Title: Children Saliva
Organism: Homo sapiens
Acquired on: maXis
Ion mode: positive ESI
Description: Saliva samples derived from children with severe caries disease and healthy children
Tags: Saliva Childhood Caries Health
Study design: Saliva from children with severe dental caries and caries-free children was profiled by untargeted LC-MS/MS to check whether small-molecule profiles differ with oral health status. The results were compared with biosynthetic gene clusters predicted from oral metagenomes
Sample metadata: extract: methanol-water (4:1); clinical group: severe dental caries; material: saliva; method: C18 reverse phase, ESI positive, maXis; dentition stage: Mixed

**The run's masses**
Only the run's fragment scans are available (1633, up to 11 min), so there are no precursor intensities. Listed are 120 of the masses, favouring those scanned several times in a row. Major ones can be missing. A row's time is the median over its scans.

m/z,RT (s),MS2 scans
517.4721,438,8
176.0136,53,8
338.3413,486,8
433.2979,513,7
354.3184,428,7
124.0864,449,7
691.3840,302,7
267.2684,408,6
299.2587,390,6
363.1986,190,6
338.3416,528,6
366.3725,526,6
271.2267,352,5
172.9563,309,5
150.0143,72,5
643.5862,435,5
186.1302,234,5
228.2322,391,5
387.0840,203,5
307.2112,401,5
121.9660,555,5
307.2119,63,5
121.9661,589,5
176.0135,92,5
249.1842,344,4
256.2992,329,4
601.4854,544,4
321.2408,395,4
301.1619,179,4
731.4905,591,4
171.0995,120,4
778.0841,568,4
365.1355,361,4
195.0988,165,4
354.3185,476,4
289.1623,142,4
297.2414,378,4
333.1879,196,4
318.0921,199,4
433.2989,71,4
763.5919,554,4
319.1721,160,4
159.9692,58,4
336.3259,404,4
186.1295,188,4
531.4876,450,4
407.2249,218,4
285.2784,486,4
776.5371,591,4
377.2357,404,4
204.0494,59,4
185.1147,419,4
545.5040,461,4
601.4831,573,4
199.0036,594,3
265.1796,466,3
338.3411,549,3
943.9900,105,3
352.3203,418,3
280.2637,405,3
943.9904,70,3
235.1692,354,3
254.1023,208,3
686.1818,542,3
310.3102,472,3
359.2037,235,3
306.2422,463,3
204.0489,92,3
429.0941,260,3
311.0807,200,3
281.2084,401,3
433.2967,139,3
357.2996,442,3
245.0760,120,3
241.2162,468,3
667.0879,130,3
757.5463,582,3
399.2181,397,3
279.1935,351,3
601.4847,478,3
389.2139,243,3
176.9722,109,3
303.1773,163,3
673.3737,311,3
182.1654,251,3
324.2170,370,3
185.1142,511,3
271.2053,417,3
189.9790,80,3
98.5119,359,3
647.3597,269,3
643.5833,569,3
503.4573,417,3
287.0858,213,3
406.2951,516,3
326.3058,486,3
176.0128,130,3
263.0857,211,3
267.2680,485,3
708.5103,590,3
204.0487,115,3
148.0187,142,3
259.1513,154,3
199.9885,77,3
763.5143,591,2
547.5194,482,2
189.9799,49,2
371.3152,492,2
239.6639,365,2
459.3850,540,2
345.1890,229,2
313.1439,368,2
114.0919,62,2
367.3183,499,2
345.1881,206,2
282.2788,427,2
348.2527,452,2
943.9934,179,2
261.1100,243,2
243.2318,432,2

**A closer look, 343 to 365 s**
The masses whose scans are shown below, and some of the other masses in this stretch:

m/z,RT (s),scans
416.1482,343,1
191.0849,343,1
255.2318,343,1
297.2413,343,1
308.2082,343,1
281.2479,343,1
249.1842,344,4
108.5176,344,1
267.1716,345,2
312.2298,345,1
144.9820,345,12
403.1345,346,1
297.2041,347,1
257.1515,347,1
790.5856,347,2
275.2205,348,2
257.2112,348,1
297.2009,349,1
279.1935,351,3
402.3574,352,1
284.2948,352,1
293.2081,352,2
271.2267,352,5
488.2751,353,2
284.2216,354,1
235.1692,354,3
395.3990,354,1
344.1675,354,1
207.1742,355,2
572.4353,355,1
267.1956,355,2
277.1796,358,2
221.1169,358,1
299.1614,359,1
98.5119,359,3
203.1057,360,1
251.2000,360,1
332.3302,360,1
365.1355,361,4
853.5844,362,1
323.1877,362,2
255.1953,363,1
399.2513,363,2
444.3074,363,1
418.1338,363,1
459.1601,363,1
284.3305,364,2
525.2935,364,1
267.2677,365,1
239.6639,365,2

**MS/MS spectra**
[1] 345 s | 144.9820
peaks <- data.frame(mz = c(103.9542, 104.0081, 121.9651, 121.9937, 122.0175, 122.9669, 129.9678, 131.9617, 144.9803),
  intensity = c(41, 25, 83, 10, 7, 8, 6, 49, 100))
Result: Reads as iron adduct ion (FeC3H7NO2+). Confidence 0.95.

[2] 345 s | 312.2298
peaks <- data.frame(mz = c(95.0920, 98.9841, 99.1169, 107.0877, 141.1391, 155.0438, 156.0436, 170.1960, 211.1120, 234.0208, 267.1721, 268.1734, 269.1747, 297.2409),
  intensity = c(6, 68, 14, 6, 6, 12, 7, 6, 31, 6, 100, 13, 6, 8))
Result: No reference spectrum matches. No formula scored well. Precursor loses C2H7N to 267.1721. Fragments with one fitting formula: 141.1391 C8H17N2+, 99.1169 C7H15+.

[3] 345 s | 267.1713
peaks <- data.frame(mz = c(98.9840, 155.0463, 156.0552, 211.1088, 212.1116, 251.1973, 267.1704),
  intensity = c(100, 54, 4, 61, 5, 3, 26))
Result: [M+H]+ of C12H27O4P, probably Tributyl phosphate, CCCCOP(=O)(OCCCC)OCCCC. Confidence 0.89. Class: Organic phosphoric acids and derivatives.
Candidates for C12H27O4P [M+H]+, with the chance of each: Tributyl phosphate, CCCCOP(=O)(OCCCC)OCCCC 0.89; something else 0.11
Peak assignments: 98.9840 = H4O4P+; 155.0463 = C4H12O4P+; 211.1088 = C8H20O4P+ (C4H8 lost); 267.1704 = precursor

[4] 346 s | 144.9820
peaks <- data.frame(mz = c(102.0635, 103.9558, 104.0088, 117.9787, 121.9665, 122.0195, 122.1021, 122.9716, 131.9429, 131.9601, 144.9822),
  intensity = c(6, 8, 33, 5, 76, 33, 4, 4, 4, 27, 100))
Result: Reads as iron adduct ion (FeC3H7NO2+). A better scan would help confirm this. Confidence 0.94.

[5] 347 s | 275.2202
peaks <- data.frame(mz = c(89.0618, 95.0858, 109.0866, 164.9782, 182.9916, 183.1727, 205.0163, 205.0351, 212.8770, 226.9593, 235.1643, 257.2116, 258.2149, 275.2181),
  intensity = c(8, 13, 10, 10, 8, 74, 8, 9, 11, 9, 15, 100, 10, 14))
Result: Likely the lipid MG 12:0 (C15H30O4, [M+H]+).

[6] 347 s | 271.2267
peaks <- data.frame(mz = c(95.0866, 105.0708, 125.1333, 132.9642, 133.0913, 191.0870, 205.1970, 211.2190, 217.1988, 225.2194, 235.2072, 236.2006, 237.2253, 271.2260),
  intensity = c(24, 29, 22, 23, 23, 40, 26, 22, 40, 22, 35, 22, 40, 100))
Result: Best ion formula, uncertain: C16H31O3+. A better scan would help confirm this.

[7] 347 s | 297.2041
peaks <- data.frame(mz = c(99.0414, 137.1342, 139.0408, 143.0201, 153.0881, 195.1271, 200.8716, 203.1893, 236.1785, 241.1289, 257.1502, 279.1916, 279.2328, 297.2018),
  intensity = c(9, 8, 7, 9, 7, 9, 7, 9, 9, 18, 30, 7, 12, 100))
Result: Comes out with scan 5, and the two masses fit one molecule, C15H30O4, as [M+H]+ there and [M+Na]+ here. So this ion is probably C15H30NaO4+.

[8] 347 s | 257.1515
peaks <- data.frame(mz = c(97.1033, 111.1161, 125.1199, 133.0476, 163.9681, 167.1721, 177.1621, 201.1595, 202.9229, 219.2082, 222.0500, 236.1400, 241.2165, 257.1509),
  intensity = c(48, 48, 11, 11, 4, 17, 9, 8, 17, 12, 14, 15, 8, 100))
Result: Best ion formula, uncertain: C15H22NaO2+. This ion alone may not settle the call.

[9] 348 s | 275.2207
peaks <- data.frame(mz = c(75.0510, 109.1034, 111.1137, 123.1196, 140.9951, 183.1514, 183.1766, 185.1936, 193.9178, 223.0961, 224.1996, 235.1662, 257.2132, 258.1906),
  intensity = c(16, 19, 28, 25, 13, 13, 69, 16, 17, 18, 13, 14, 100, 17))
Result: Ion formula C15H31O4+; adduct and structure open. Much of the strong signal is not assigned to this ion.

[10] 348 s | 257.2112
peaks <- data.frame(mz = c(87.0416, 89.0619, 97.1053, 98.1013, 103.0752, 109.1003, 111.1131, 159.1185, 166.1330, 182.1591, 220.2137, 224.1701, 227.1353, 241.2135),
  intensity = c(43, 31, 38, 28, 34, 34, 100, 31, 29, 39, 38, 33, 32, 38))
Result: Best ion formula, uncertain: C15H29O3+. Much of the strong signal is not assigned to this ion.

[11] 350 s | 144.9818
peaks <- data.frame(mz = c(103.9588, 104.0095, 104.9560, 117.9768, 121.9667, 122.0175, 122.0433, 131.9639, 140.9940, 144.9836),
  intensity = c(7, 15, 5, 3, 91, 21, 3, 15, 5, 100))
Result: Reads as inorganic or metal-containing ion. Confidence 0.80.

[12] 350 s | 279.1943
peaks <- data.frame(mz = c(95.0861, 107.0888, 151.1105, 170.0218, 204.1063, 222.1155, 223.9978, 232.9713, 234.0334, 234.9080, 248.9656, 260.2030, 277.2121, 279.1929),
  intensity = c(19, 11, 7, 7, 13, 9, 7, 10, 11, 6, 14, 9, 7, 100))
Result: Best ion formula, uncertain: C15H28NaO3+. This ion alone may not settle the call.

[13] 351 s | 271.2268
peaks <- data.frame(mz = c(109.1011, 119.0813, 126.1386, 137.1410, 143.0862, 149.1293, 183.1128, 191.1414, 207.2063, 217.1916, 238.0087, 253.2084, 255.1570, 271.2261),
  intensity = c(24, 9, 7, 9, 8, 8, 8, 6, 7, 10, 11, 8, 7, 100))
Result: Tentatively Malyngolide, CCCCCCCCCC1(CO)CCC(C)C(=O)O1 (C16H30O3, [M+H]+).

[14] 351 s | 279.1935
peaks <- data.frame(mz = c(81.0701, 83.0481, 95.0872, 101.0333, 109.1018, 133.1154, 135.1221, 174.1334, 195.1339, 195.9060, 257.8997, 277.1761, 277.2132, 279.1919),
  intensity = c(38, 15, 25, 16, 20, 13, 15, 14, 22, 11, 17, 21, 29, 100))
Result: Best ion formula, uncertain: C15H28NaO3+. This ion alone may not settle the call.

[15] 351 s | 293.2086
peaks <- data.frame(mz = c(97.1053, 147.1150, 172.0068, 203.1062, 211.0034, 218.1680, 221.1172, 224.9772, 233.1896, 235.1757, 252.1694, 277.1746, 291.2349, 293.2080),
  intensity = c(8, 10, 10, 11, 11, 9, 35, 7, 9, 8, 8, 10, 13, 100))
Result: Elutes with scan 13, and the two masses fit one molecule, C16H30O3, as [M+H]+ there and [M+Na]+ here. So this ion is probably C16H30NaO3+.

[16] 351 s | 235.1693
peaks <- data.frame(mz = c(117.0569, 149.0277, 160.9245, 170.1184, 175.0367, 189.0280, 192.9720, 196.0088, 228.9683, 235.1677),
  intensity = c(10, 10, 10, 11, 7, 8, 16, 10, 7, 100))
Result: Best ion formula, uncertain: C15H23O2+. A better scan would help confirm this.

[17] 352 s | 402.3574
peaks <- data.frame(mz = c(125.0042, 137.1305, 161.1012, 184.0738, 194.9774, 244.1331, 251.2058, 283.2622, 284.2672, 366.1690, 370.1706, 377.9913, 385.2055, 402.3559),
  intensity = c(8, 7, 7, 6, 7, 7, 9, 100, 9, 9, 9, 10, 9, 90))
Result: Best ion formula, uncertain: C23H48NO4+. Confidence 0.57.
Peak assignments: 283.2622 = C18H35O2+; 402.3559 = precursor

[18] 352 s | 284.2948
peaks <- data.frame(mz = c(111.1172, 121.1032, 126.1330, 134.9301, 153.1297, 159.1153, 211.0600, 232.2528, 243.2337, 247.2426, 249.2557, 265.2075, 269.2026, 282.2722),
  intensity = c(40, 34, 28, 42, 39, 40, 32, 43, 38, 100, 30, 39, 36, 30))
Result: Ion formula C18H38NO+; adduct and structure open. Much of the strong signal is not assigned to this ion.

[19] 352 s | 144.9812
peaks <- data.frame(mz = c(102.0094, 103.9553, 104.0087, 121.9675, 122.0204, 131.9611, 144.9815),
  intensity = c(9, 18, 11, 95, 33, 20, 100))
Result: Reads as inorganic or metal-containing ion. Confidence 0.80.

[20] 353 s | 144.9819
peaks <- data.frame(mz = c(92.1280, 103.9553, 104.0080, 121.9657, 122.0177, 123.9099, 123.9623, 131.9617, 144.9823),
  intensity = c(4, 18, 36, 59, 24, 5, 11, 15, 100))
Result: Reads as iron adduct ion (FeC3H7NO2+). Confidence 0.96.

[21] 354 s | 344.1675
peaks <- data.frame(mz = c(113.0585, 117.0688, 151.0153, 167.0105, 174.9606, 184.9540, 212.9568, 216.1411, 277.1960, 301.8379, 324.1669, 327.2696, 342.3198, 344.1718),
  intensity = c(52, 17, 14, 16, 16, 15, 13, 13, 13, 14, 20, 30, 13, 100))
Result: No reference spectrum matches. No formula scored well.

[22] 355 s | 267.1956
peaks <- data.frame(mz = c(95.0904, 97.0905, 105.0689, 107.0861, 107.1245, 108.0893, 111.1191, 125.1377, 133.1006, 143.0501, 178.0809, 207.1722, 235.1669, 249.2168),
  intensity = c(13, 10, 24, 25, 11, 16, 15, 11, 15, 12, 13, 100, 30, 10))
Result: Ion formula C16H27O3+; adduct and structure open. Much of the strong signal is not assigned to this ion.

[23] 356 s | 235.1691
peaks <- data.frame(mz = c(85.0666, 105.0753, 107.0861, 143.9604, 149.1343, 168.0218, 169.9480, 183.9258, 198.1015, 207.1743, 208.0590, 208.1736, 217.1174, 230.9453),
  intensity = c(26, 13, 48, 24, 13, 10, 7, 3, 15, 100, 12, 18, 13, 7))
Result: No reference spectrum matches. Tentative formulas, best first: C15H23O2+ 0.10. Precursor loses CO to 207.1743. Fragments with one fitting formula: 107.0861 C8H11+.

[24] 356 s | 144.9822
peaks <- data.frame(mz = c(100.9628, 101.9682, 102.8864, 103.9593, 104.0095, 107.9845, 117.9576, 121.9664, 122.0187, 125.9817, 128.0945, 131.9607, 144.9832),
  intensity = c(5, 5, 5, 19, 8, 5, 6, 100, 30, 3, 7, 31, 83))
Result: Reads as iron adduct ion (FeC3H7NO2+). A better scan would help confirm this. Confidence 0.94.

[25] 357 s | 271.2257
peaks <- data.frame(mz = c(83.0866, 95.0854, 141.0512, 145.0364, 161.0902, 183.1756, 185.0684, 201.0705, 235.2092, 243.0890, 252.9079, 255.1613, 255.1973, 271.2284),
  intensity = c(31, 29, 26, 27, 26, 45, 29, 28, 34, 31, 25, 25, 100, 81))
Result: Best ion formula, uncertain: C16H31O3+. A better scan would help confirm this.

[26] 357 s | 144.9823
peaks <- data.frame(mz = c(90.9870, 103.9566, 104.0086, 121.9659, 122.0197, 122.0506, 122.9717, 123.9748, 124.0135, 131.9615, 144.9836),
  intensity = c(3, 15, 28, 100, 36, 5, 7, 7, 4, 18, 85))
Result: Reads as iron adduct ion (FeC3H7NO2+). A better scan would help confirm this. Confidence 0.94.

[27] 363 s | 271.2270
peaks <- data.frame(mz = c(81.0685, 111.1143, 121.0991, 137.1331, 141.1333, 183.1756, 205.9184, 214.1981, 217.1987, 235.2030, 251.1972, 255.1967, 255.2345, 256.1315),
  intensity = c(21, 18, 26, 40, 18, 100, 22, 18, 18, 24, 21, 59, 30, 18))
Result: Ion C16H31O3+, likely [M+H]+ of C16H30O3; structure open.

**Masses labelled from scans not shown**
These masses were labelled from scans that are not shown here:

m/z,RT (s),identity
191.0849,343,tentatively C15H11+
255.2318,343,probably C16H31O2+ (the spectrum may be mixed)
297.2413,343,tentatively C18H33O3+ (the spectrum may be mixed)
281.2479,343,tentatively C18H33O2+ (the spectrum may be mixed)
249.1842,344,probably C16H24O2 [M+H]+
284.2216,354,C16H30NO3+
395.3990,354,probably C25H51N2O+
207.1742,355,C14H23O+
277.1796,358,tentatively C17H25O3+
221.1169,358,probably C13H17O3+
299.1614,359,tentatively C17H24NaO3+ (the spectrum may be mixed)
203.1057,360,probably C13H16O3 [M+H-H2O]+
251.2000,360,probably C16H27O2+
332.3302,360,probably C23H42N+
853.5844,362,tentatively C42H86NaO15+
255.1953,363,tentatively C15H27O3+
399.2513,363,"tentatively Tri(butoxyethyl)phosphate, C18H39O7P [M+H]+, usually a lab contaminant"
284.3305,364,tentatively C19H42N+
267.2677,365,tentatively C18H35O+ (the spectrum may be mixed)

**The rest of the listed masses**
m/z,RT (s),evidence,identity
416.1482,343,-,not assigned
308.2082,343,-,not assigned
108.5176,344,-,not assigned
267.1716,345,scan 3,"likely Tributyl phosphate, C12H27O4P [M+H]+, usually a lab contaminant"
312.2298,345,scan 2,not assigned
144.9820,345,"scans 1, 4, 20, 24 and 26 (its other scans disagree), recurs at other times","probably an iron adduct ion (perhaps background, or a peak's tail)"
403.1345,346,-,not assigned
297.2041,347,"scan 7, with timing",probably [M+Na]+ of the molecule that gives 275.2205 (likely MG 12:0)
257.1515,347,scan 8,tentatively C15H22NaO2+
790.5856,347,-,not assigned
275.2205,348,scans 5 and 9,"likely MG 12:0, C15H30O4 [M+H]+"
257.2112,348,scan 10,tentatively C15H29O3+ (the spectrum may be mixed)
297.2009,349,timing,probably [M+Na]+ of the molecule that gives 275.2205 (likely MG 12:0)
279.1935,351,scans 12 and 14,tentatively C15H28NaO3+
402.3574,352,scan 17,tentatively C23H48NO4+
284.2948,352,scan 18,probably C18H38NO+ (the spectrum may be mixed)
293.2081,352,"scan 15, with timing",probably [M+Na]+ of the molecule that gives 271.2267 (tentatively Malyngolide)
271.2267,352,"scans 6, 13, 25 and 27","tentatively Malyngolide, C16H30O3 [M+H]+"
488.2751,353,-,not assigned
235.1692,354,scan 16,tentatively C15H23O2+
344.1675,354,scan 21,not assigned
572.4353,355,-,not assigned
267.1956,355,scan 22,probably C16H27O3+ (the spectrum may be mixed)
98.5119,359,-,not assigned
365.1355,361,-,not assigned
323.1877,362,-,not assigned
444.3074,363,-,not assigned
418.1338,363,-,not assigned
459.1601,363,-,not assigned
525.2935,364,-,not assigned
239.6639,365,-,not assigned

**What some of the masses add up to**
- At 348 s, 3 masses probably come from one molecule, likely MG 12:0 (C15H30O4): 275.2205 [M+H]+, 297.2009 [M+Na]+ and 297.2041 [M+Na]+.
- At 352 s, 2 masses probably come from one molecule, tentatively Malyngolide (C16H30O3): 271.2267 [M+H]+ and 293.2081 [M+Na]+.